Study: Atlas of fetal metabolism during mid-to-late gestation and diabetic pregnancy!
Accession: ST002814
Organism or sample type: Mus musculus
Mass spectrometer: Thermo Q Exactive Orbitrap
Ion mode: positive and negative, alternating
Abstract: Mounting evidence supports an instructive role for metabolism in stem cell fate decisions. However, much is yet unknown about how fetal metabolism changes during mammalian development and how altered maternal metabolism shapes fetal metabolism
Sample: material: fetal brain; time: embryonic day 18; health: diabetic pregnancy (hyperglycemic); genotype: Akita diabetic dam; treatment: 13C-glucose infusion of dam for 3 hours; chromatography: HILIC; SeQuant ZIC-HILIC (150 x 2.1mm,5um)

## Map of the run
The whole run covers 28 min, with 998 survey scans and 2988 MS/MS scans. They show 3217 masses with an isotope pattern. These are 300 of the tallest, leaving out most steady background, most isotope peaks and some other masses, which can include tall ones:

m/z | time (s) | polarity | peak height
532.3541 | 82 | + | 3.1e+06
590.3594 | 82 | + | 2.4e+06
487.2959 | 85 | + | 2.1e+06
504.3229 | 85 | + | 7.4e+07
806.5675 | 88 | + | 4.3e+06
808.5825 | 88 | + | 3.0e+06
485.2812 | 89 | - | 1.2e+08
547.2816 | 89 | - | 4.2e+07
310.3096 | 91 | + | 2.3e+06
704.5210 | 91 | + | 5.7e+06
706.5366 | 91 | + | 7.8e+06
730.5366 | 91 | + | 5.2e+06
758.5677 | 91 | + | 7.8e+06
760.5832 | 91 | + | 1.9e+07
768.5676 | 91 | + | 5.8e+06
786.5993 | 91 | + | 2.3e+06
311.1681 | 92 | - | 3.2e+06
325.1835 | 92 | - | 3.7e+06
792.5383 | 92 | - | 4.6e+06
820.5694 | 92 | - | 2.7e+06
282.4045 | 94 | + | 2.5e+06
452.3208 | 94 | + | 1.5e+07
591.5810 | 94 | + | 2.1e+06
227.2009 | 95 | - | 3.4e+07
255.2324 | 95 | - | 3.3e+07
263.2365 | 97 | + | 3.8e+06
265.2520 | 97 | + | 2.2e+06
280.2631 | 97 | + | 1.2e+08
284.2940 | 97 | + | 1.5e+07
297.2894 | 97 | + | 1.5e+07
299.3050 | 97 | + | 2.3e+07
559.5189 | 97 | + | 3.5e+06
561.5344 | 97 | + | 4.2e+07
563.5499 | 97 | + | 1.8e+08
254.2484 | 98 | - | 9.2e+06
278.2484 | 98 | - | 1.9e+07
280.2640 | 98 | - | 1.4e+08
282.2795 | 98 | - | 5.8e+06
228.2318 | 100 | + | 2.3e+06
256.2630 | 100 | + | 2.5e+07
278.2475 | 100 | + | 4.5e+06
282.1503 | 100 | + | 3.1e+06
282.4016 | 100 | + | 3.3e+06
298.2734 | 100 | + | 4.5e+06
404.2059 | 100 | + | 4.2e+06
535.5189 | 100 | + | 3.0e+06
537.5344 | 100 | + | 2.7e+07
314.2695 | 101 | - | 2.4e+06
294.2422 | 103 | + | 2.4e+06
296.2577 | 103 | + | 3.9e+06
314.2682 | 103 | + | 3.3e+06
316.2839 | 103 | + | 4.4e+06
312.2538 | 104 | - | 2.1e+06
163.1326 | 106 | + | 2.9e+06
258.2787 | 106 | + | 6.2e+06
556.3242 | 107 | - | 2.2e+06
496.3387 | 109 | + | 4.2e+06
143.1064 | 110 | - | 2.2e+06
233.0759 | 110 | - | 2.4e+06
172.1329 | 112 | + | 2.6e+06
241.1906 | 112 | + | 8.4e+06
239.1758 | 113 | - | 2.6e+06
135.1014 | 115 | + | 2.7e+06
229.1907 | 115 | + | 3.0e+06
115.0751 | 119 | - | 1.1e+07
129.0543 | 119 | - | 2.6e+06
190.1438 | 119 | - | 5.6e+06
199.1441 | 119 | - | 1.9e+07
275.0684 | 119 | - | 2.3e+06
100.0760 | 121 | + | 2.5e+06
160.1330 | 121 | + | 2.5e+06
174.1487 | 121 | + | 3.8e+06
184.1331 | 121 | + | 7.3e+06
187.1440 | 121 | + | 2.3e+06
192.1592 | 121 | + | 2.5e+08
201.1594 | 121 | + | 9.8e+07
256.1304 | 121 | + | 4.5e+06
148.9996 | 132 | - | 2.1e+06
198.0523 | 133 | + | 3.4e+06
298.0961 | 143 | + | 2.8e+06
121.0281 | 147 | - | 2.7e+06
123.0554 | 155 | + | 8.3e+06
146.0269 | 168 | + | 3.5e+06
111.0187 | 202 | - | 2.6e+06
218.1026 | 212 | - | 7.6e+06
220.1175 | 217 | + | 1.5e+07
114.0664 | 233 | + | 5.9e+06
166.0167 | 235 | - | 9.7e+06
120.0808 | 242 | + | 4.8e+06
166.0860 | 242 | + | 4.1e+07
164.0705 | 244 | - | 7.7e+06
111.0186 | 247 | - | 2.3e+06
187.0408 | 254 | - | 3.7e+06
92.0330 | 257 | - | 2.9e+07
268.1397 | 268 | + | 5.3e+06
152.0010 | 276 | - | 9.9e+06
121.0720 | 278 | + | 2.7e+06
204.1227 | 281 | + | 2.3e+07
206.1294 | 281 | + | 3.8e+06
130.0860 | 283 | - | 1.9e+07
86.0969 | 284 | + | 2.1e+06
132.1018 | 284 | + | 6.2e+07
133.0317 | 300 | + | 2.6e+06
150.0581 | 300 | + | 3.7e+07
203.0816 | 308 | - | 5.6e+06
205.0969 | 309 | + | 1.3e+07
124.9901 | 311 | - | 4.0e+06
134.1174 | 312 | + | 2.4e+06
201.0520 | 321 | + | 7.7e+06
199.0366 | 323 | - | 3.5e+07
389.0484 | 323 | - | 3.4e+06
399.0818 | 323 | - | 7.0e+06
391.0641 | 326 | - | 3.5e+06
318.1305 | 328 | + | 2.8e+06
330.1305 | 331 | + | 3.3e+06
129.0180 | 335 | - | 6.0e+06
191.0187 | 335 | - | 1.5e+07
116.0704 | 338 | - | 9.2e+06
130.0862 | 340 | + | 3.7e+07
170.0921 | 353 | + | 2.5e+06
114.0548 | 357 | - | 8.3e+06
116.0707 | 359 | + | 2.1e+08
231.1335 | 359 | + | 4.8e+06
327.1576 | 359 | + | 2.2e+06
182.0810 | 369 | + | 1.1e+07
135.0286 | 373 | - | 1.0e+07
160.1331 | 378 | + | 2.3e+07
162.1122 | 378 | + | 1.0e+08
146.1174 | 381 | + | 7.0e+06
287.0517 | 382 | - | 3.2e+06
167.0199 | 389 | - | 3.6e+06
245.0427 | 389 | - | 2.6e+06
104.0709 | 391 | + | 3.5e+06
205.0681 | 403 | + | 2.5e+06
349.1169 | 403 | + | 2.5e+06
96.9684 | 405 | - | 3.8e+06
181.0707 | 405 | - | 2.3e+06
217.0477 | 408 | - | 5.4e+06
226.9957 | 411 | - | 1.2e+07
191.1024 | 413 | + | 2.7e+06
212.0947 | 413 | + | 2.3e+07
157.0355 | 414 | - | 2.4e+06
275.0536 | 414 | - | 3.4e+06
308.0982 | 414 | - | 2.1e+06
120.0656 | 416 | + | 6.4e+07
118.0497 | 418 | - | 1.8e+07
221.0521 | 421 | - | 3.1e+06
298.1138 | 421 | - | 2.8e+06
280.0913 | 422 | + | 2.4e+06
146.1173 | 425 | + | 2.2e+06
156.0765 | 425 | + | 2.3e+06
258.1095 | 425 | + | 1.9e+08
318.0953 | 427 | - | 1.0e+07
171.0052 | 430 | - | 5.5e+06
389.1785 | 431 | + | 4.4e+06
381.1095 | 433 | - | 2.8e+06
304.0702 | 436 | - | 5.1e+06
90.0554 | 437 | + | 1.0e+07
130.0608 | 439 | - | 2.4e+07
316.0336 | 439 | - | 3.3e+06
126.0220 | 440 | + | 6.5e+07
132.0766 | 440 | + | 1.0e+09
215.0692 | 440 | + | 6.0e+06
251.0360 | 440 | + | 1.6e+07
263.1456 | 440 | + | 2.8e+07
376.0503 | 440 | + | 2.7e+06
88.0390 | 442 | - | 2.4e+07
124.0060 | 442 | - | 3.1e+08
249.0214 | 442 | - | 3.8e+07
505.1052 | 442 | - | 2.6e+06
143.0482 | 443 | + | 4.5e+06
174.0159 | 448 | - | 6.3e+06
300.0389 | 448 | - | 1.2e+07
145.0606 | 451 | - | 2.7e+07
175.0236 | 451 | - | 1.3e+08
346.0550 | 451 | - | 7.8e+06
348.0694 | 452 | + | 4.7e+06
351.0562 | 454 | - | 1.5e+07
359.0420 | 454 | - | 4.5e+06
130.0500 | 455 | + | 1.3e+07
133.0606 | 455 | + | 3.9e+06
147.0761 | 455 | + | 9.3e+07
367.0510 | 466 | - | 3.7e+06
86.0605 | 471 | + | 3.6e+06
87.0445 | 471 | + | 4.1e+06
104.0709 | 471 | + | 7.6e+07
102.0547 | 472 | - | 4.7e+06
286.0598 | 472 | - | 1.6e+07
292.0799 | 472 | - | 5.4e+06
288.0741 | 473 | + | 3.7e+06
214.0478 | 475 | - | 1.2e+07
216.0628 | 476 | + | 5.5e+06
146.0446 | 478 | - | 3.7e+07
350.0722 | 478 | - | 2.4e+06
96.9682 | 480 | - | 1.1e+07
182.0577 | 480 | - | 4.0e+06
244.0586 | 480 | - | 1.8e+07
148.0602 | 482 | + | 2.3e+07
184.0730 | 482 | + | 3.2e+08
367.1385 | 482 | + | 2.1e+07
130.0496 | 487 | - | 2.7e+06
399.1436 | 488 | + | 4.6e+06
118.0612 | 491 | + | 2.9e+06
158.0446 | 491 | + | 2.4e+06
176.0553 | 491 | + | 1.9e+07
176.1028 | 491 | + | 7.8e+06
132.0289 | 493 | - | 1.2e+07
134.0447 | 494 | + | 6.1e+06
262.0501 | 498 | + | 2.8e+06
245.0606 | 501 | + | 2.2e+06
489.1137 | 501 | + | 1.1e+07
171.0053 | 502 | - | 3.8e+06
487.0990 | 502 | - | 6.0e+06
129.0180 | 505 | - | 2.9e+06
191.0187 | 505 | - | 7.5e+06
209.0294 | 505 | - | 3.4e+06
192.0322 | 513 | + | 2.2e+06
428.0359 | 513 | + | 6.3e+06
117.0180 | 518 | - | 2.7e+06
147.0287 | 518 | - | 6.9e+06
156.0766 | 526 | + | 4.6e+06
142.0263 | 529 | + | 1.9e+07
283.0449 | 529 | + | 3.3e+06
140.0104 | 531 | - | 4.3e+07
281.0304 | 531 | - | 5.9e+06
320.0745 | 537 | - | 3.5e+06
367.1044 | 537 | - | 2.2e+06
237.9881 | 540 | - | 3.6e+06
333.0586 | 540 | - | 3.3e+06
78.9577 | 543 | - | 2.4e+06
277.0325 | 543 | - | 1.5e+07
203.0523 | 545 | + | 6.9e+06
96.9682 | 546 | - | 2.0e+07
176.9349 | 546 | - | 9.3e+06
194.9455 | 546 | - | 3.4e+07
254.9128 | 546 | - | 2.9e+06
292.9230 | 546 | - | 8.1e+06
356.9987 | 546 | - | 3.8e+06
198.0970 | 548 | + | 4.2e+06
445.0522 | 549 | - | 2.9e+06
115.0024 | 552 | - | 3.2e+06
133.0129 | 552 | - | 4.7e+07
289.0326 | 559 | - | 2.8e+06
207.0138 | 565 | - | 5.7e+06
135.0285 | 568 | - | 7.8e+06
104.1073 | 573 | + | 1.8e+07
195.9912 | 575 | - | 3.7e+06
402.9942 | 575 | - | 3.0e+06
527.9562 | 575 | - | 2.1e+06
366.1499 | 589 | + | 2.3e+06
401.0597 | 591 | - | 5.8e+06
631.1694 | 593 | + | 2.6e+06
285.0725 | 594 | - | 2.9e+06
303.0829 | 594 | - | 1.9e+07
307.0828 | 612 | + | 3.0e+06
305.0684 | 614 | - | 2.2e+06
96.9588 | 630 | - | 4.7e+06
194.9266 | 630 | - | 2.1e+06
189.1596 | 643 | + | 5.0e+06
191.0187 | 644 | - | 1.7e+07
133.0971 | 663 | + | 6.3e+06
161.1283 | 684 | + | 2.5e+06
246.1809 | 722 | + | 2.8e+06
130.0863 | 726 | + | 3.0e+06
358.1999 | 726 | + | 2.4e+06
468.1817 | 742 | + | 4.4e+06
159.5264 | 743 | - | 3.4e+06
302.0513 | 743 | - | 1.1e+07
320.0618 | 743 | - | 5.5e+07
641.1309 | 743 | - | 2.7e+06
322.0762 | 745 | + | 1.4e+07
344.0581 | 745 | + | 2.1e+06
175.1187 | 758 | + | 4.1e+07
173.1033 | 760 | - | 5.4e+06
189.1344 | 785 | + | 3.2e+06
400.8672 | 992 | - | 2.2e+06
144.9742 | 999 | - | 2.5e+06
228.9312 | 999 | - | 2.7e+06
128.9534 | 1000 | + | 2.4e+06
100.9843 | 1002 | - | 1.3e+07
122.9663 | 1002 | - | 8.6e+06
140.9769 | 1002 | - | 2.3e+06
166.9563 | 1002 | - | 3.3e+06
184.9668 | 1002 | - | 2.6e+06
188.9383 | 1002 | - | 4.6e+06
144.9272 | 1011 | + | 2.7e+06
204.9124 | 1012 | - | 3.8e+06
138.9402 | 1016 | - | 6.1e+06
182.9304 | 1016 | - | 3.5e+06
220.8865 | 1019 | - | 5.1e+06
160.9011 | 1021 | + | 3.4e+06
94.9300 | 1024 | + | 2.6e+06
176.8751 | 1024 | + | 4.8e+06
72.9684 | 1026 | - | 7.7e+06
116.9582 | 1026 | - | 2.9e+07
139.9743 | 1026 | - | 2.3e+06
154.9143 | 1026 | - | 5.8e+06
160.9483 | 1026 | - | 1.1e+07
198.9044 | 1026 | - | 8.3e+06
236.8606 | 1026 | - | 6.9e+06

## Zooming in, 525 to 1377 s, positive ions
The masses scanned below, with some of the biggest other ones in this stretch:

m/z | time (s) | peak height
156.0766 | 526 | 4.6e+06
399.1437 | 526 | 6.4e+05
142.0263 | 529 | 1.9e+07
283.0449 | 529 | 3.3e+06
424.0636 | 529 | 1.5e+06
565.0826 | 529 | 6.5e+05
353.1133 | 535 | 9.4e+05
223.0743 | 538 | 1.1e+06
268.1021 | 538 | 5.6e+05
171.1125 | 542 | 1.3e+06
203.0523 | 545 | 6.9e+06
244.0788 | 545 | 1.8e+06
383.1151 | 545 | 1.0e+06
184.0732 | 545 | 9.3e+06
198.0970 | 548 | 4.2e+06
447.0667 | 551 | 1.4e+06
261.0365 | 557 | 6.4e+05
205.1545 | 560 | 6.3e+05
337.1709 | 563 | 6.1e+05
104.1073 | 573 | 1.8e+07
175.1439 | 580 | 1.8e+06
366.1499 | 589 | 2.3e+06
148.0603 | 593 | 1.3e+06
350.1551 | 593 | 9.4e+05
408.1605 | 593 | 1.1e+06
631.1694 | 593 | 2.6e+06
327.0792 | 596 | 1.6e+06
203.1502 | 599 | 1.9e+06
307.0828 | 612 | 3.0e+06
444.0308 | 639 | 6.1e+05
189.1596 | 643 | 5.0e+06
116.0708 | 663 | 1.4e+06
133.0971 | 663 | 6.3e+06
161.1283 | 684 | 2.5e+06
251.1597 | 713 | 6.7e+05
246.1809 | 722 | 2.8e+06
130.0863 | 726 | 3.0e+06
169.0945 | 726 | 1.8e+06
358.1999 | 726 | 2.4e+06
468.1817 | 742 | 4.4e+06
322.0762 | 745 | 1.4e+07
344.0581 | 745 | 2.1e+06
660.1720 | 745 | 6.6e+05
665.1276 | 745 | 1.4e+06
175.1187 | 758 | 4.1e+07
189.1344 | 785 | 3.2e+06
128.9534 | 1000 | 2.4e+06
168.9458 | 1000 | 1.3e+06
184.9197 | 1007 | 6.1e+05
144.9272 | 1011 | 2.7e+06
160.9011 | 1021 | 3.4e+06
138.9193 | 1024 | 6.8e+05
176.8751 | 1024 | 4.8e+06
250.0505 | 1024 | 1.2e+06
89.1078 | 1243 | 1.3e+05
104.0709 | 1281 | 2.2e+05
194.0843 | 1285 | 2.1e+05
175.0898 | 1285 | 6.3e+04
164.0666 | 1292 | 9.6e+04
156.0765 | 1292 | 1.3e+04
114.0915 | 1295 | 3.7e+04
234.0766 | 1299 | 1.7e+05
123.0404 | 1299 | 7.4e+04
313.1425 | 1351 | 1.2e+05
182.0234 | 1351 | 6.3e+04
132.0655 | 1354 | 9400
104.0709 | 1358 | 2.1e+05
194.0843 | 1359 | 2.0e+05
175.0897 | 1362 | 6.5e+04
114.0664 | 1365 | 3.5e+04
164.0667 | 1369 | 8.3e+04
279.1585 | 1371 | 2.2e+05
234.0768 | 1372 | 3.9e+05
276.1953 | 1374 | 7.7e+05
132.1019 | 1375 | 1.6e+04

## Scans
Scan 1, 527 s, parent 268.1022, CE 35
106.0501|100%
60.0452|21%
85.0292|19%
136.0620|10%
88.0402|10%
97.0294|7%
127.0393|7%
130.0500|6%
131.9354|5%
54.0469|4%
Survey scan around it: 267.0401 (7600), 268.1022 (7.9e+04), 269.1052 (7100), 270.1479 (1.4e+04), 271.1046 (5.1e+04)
C9H18NO8+; most likely C9H17NO8 as [M+H]+. No structure assigned. Estimated probability 0.98.
Ranked candidates for C9H17NO8 [M+H]+:
O-(alpha-mannosyl)-serine, NC(COC1OC(CO)C(O)C(O)C1O)C(=O)O (0.15)
O=C(O)C(CO)NC1OC(CO)C(O)C(O)C1O (0.15)
something else (0.70)
Peak assignments:
60.0452 C2H6NO+
85.0292 C4H5O2+ (C5H13NO6 lost)
88.0402 C3H6NO2+ (C6H12O6 lost)
97.0294 C5H5O2+
106.0501 C3H8NO3+ (C6H10O5 lost)
127.0393 C6H7O3+
130.0500 C5H8NO3+ (C4H10O5 lost)

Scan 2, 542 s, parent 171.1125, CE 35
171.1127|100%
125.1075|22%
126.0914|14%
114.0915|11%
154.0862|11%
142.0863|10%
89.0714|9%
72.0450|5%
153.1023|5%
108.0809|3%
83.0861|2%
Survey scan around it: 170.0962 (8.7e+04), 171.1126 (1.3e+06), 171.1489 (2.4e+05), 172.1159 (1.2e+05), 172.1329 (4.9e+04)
The ion is C8H15N2O2+. Estimated probability 0.99.
Peak assignments:
72.0450 C3H6NO+ (C5H9NO lost)
83.0861 C6H11+ (C2H4N2O2 lost)
89.0714 C3H9N2O+ (C5H6O lost)
108.0809 C7H10N+ (CH5NO2 lost)
114.0915 C6H12NO+ (C2H3NO lost)
125.1075 C7H13N2+ (CH2O2 lost)
126.0914 C7H12NO+ (CH3NO lost)
142.0863 C7H12NO2+ (CH3N lost)
153.1023 C8H13N2O+ (H2O lost)
154.0862 C8H12NO2+ (NH3 lost)
171.1127 precursor

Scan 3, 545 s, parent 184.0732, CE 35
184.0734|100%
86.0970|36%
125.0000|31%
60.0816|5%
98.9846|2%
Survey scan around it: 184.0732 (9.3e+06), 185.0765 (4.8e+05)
The ion is C5H15NO4P+. Estimated probability 1.00.
Peak assignments:
60.0816 C3H10N+ (C2H5O4P lost)
86.0970 C5H12N+ (H3PO4 lost)
98.9846 H4O4P+ (C5H11N lost)
125.0000 C2H6O4P+ (C3H9N lost)
184.0734 precursor

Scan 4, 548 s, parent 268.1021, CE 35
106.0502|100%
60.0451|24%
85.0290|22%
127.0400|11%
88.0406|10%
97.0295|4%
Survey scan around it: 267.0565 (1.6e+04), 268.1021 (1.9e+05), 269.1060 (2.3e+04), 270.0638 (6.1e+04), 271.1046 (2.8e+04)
C9H18NO8+; most likely C9H17NO8 as [M+H]+. No structure assigned. Estimated probability 0.98.
Ranked candidates for C9H17NO8 [M+H]+:
O-(alpha-mannosyl)-serine, NC(COC1OC(CO)C(O)C(O)C1O)C(=O)O (0.15)
O=C(O)C(CO)NC1OC(CO)C(O)C(O)C1O (0.15)
something else (0.70)
Peak assignments:
60.0451 C2H6NO+
85.0290 C4H5O2+ (C5H13NO6 lost)
106.0502 C3H8NO3+ (C6H10O5 lost)
127.0400 C6H7O3+

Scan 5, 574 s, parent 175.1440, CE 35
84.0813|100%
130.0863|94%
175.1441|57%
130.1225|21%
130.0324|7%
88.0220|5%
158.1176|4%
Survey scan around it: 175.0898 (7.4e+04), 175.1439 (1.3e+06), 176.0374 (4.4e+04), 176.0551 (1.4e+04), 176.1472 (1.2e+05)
C8H19N2O2+; most likely C8H18N2O2 as [M+H]+. No structure assigned. Estimated probability 0.81. Class: Carboxylic acids and derivatives.
Ranked candidates for C8H18N2O2 [M+H]+:
N6,N6-Dimethyllysine, CN(C)CCCCC(N)C(=O)O (0.38)
2-amino-6-(ethylamino)hexanoic acid, CCNCCCCC(N)C(=O)O (0.05)
something else (0.57)
Peak assignments:
84.0813 C5H10N+ (C3H9NO2 lost)
130.0863 C6H12NO2+ (C2H7N lost)
130.1225 C7H16NO+ (CH3NO lost)
158.1176 C8H16NO2+ (NH3 lost)
175.1441 precursor

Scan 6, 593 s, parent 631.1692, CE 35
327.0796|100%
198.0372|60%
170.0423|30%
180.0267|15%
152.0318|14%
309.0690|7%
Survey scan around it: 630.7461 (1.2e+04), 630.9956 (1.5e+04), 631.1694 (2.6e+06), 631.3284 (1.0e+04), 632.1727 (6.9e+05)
The ion is C22H32N4NaO16+. Estimated probability 0.98.
Peak assignments:
152.0318 C5H7NNaO3+
170.0423 C5H9NNaO4+
180.0267 C6H7NNaO4+
198.0372 C6H9NNaO5+

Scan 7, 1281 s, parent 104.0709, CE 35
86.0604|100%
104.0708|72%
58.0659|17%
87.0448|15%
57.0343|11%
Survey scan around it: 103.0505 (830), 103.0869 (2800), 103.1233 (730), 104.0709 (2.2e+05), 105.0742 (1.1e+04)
Tentatively 3-aminoisobutanoic acid, CC(CN)C(=O)O (C4H9NO2, [M+H]+). Estimated probability 0.62.
Ranked candidates for C4H9NO2 [M+H]+:
3-aminoisobutanoic acid, CC(CN)C(=O)O (0.62)
something else (0.38)
Peak assignments:
57.0343 C3H5O+ (CH5NO lost)
58.0659 C3H8N+ (CH2O2 lost)
86.0604 C4H8NO+ (H2O lost)
87.0448 C4H7O2+ (NH3 lost)
104.0708 precursor

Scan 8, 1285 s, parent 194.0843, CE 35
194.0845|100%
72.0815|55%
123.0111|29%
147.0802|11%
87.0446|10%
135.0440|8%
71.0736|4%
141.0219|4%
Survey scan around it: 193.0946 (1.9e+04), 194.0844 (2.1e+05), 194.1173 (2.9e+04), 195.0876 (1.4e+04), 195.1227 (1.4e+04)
Tentative composition C7H16NO3S+. Estimated probability 0.77.
Peak assignments:
72.0815 C4H10N+ (C3H6O3S lost)
87.0446 C4H7O2+ (C3H9NOS lost)
123.0111 C3H7O3S+ (C4H9N lost)
194.0845 precursor

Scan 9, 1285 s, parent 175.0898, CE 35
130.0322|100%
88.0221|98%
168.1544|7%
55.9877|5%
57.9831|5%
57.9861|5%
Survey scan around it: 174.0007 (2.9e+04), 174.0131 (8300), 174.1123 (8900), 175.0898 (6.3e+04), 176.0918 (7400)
Tentatively N,N-dimethylmorpholine-4-carbothioamide, CN(C)C(=S)N1CCOCC1 (C7H14N2OS, [M+H]+). This scan alone may not settle the call. Estimated probability 0.55.
Ranked candidates for C7H14N2OS [M+H]+:
N,N-dimethylmorpholine-4-carbothioamide, CN(C)C(=S)N1CCOCC1 (0.55)
something else (0.45)
Peak assignments:
88.0221 C3H6NS+ (C4H9NO lost)
130.0322 C5H8NOS+ (C2H7N lost)

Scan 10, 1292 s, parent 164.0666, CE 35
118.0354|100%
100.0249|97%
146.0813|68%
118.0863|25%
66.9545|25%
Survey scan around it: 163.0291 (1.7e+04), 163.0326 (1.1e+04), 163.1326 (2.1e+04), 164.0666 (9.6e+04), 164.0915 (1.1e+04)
Reads as magnesium adduct ion (MgC6H10N3O+). Estimated probability 0.65.

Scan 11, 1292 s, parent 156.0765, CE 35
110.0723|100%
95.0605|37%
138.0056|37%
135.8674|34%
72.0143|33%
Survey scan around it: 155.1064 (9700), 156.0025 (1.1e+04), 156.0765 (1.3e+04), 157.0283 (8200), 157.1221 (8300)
C6H10N3O2+; most likely C6H9N3O2 as [M+H]+. No structure assigned. Estimated probability 0.84. The spectrum may be mixed.
Ranked candidates for C6H9N3O2 [M+H]+:
histidine, NC(Cc1c[nH]cn1)C(=O)O (0.38)
3-Imidazolyl-alanine, NC(Cc1ncc[nH]1)C(=O)O (0.07)
Cc1ncc(N)n1CC(=O)O (in silico) (0.06)
something else (0.49)
Peak assignments:
95.0605 C5H7N2+ (CH3NO2 lost)
110.0723 C5H8N3+ (CH2O2 lost)

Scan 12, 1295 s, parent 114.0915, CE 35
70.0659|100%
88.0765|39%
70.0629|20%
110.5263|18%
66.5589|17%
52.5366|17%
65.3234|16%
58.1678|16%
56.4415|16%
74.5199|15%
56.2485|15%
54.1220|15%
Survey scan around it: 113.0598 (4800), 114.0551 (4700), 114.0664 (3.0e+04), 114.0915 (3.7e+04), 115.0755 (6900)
The ion is C6H12NO+. Much of the strong signal is not assigned to this ion.

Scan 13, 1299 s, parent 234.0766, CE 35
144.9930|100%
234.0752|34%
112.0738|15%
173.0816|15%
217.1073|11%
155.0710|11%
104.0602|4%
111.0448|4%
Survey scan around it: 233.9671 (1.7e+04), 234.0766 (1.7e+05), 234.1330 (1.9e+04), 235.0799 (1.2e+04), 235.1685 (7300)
Tentatively C[N+](C)(CCO)CCCS(=O)(=O)[O-] (C7H17NO4S, [M+Na]+). Estimated probability 0.59. Class: Organic sulfonic acids and derivatives.
Ranked candidates for C7H17NO4S [M+Na]+:
C[N+](C)(CCO)CCCS(=O)(=O)[O-] (0.59)
something else (0.41)
Peak assignments:
111.0448 C6H7O2+
112.0738 C4H11NNaO+ (C3H6O3S lost)
144.9930 C3H6NaO3S+ (C4H11NO lost)
234.0752 precursor

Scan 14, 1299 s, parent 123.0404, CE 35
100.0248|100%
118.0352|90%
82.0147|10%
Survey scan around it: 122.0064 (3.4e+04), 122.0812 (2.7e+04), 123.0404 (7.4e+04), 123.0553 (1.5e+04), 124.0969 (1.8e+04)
Reads as magnesium adduct ion (MgC4H7N2O+). Estimated probability 0.90.

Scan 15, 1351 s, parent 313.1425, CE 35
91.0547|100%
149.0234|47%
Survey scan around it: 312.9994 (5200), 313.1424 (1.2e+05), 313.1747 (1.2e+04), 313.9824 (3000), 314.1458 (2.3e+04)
Likely Benzyl butyl phthalate, CCCCOC(=O)c1ccccc1C(=O)OCc1ccccc1 or a close isomer (C19H20O4, [M+H]+). Estimated probability 0.86. Class: Benzene and substituted derivatives.
Peak assignments:
91.0547 C7H7+
149.0234 C8H5O3+ (C11H16O lost)

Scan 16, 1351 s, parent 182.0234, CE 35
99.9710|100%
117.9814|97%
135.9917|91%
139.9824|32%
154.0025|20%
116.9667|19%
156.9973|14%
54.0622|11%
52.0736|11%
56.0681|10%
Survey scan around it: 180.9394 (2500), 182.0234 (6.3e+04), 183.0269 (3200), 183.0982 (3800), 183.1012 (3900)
Reads as inorganic or metal-containing ion. Estimated probability 0.80.

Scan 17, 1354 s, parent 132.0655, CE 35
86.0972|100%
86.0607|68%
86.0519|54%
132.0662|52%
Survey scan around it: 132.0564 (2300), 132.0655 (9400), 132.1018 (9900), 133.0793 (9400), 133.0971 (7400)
The ion is C5H10NO3+. This scan alone may not settle the call. Much of the strong signal is not assigned to this ion. The spectrum may be mixed.

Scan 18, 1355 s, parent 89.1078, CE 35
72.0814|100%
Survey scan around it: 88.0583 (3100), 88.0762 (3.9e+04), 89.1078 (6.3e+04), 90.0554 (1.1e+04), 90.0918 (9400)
Tentative composition C4H13N2+. Estimated probability 0.73. Class: Organonitrogen compounds.
Ranked candidates for C4H12N2 [M+H]+:
Putrescine, NCCCCN (0.14)
1,1-Dimethylethylenediamine, CN(C)CCN (0.05)
N-Ethylethylenediamine, CCNCCN (0.05)
something else (0.76)
Peak assignments:
72.0814 C4H10N+ (NH3 lost)

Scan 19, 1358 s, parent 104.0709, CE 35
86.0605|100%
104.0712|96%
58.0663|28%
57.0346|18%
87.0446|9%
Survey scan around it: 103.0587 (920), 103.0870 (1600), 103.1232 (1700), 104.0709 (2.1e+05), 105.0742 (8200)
Tentatively 3-aminoisobutanoic acid, CC(CN)C(=O)O (C4H9NO2, [M+H]+). Estimated probability 0.62.
Ranked candidates for C4H9NO2 [M+H]+:
3-aminoisobutanoic acid, CC(CN)C(=O)O (0.62)
something else (0.38)
Peak assignments:
86.0605 C4H8NO+ (H2O lost)
87.0446 C4H7O2+ (NH3 lost)
104.0712 precursor

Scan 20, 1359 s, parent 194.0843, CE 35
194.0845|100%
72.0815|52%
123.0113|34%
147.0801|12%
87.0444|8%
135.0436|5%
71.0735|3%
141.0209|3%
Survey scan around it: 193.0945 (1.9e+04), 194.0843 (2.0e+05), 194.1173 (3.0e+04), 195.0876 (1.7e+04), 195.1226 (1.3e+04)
Tentative composition C7H16NO3S+. Estimated probability 0.77.
Peak assignments:
72.0815 C4H10N+ (C3H6O3S lost)
87.0444 C4H7O2+ (C3H9NOS lost)
123.0113 C3H7O3S+ (C4H9N lost)
194.0845 precursor

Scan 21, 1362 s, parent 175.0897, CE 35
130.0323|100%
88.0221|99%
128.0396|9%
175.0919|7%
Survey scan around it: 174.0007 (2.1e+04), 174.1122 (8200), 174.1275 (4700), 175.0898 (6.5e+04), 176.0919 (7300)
C7H15N2OS+; most likely C7H14N2OS as [M+H]+. No structure assigned. Estimated probability 0.80.
Ranked candidates for C7H14N2OS [M+H]+:
N,N-dimethylmorpholine-4-carbothioamide, CN(C)C(=S)N1CCOCC1 (0.36)
1,1,3-trimethyl-3-(2-oxopropyl)thiourea, CC(=O)CN(C)C(=S)N(C)C (0.07)
something else (0.57)
Peak assignments:
88.0221 C3H6NS+ (C4H9NO lost)
130.0323 C5H8NOS+ (C2H7N lost)
175.0919 precursor

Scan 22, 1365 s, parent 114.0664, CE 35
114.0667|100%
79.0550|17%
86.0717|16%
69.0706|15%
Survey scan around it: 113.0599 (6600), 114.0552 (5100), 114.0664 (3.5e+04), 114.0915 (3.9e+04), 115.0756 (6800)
Tentative composition C4H8N3O+. This scan alone may not settle the call. The spectrum may be mixed.

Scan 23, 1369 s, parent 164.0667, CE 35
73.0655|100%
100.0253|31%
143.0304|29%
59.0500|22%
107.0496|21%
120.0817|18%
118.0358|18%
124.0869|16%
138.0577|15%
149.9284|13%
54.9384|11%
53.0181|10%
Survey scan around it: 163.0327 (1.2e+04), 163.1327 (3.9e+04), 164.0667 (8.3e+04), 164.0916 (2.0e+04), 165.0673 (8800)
No confident match or formula.

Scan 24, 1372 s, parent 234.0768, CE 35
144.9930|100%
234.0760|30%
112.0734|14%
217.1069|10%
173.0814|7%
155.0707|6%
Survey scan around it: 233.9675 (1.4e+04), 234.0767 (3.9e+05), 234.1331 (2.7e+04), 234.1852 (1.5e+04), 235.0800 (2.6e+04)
Tentatively C[N+](C)(CCO)CCCS(=O)(=O)[O-] (C7H17NO4S, [M+Na]+). Estimated probability 0.59. Class: Organic sulfonic acids and derivatives.
Ranked candidates for C7H17NO4S [M+Na]+:
C[N+](C)(CCO)CCCS(=O)(=O)[O-] (0.59)
something else (0.41)
Peak assignments:
112.0734 C4H11NNaO+ (C3H6O3S lost)
144.9930 C3H6NaO3S+ (C4H11NO lost)
234.0760 precursor

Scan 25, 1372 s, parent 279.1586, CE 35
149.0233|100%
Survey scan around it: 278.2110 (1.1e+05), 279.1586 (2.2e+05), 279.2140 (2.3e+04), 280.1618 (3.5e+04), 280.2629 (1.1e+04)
Tentatively MEHP, CCCCC(CC)COC(=O)c1ccccc1C(=O)O (C16H22O4, [M+H]+). Estimated probability 0.65. Class: Benzene and substituted derivatives.
Ranked candidates for C16H22O4 [M+H]+:
MEHP, CCCCC(CC)COC(=O)c1ccccc1C(=O)O (0.65)
Octyl hydrogen phthalate, CCCCCCCCOC(=O)c1ccccc1C(=O)O (0.04)
something else (0.31)
Peak assignments:
149.0233 C8H5O3+ (C8H18O lost)

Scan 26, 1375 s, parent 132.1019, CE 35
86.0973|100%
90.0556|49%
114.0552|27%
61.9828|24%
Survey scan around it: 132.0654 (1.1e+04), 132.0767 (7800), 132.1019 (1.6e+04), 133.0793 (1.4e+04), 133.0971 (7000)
C6H14NO2+; most likely C6H13NO2 as [M+H]+. No structure assigned. Estimated probability 0.90. Class: Carboxylic acids and derivatives. The spectrum may be mixed.
Ranked candidates for C6H13NO2 [M+H]+:
2-(propan-2-ylamino)propanoic acid, CC(C)NC(C)C(=O)O (0.23)
2-(propylamino)propanoic acid, CCCNC(C)C(=O)O (0.07)
Leucine, CC(C)CC(N)C(=O)O (0.03)
something else (0.67)
Peak assignments:
86.0973 C5H12N+ (CH2O2 lost)
90.0556 C3H8NO2+ (C3H6 lost)

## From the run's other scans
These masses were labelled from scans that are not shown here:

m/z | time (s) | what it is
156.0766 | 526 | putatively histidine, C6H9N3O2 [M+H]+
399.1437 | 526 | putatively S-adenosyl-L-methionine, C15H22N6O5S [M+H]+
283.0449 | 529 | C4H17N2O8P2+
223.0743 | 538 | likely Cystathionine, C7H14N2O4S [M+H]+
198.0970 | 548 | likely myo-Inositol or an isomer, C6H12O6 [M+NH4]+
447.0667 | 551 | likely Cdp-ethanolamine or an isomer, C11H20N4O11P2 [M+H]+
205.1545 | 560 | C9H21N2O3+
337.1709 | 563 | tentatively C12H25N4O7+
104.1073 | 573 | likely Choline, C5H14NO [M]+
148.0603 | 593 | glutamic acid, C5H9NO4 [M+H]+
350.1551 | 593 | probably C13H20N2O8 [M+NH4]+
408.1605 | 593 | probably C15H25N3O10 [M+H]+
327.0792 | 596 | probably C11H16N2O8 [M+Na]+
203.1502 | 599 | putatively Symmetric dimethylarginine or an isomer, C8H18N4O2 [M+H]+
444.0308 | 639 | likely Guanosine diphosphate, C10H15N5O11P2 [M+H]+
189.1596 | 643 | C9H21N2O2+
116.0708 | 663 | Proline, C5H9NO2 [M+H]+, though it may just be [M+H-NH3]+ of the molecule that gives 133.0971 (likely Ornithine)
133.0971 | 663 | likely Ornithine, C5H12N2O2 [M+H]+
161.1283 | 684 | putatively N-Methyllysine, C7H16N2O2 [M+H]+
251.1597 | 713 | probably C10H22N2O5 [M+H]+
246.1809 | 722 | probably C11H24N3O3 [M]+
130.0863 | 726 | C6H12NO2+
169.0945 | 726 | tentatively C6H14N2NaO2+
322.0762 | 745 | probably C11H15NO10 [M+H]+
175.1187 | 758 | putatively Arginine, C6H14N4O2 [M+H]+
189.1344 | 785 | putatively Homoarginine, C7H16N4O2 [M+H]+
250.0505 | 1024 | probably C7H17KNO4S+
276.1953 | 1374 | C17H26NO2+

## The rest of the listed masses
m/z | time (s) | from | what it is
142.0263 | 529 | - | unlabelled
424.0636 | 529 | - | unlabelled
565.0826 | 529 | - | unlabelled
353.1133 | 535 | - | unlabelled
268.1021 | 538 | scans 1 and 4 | probably C9H17NO8 [M+H]+
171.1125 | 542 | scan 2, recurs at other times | C8H15N2O2+ (perhaps background, or a peak's tail)
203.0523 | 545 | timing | probably [M+Na]+ of the molecule that gives 198.0970 (likely myo-Inositol or an isomer)
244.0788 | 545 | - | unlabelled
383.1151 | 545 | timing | probably [2M+Na]+ of the molecule that gives 198.0970 (likely myo-Inositol or an isomer)
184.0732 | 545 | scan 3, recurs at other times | C5H15NO4P+ (perhaps background, or a peak's tail)
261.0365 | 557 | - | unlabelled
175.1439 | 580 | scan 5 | probably C8H18N2O2 [M+H]+
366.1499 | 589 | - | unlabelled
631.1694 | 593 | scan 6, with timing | probably [2M+Na]+ of the molecule that gives 327.0792 (C11H16N2O8)
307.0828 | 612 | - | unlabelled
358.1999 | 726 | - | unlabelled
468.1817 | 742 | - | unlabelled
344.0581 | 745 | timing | probably [M+Na]+ of the molecule that gives 322.0762 (C11H15NO10)
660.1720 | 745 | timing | probably [2M+NH4]+ of the molecule that gives 322.0762 (C11H15NO10)
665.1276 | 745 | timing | probably [2M+Na]+ of the molecule that gives 322.0762 (C11H15NO10)
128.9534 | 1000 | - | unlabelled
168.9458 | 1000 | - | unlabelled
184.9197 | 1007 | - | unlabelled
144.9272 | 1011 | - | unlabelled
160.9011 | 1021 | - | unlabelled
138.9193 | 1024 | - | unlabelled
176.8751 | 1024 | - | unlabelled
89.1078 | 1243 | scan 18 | tentatively C4H13N2+
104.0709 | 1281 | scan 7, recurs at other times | tentatively 3-aminoisobutanoic acid, C4H9NO2 [M+H]+ (perhaps background, or a peak's tail)
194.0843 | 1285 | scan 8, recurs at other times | tentatively C7H16NO3S+ (perhaps background, or a peak's tail)
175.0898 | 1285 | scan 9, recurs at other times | tentatively N,N-dimethylmorpholine-4-carbothioamide, C7H14N2OS [M+H]+ (perhaps background, or a peak's tail)
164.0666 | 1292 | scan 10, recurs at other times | probably a magnesium adduct ion (perhaps background, or a peak's tail)
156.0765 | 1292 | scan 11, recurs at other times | probably C6H9N3O2 [M+H]+ (the spectrum may be mixed) (perhaps background, or a peak's tail)
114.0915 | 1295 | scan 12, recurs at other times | probably C6H12NO+ (the spectrum may be mixed) (perhaps background, or a peak's tail)
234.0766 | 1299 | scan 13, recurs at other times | tentatively C[N+](C)(CCO)CCCS(=O)(=O)[O-], C7H17NO4S [M+Na]+, usually a lab contaminant (perhaps background, or a peak's tail)
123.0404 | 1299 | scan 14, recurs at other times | probably a magnesium adduct ion (perhaps background, or a peak's tail)
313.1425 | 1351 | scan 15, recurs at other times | likely Benzyl butyl phthalate or an isomer, C19H20O4 [M+H]+, usually a lab contaminant (perhaps background, or a peak's tail)
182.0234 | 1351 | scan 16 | probably an inorganic or metal-containing ion
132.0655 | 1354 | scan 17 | probably C5H10NO3+ (the spectrum may be mixed)
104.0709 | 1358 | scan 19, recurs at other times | tentatively 3-aminoisobutanoic acid, C4H9NO2 [M+H]+ (perhaps background, or a peak's tail)
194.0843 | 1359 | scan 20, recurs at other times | tentatively C7H16NO3S+ (perhaps background, or a peak's tail)
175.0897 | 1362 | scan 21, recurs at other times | probably C7H14N2OS [M+H]+ (perhaps background, or a peak's tail)
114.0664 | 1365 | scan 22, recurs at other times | tentatively C4H8N3O+ (the spectrum may be mixed) (perhaps background, or a peak's tail)
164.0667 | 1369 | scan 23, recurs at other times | unlabelled (perhaps background, or a peak's tail)
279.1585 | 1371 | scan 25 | tentatively MEHP, C16H22O4 [M+H]+, usually a lab contaminant
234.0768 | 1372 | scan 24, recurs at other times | tentatively C[N+](C)(CCO)CCCS(=O)(=O)[O-], C7H17NO4S [M+Na]+, usually a lab contaminant (perhaps background, or a peak's tail)
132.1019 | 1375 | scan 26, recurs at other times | probably C6H13NO2 [M+H]+ (the spectrum may be mixed) (perhaps background, or a peak's tail)

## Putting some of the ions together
- At 548 s, 3 masses probably come from one molecule, likely myo-Inositol or an isomer (C6H12O6): 198.0970 [M+NH4]+, 203.0523 [M+Na]+ and 383.1151 [2M+Na]+.
- At 596 s, 2 masses probably come from one molecule, C11H16N2O8: 327.0792 [M+Na]+ and 631.1694 [2M+Na]+.
- At 745 s, 4 masses probably come from one molecule, C11H15NO10: 322.0762 [M+H]+, 344.0581 [M+Na]+, 665.1276 [2M+Na]+ and 660.1720 [2M+NH4]+.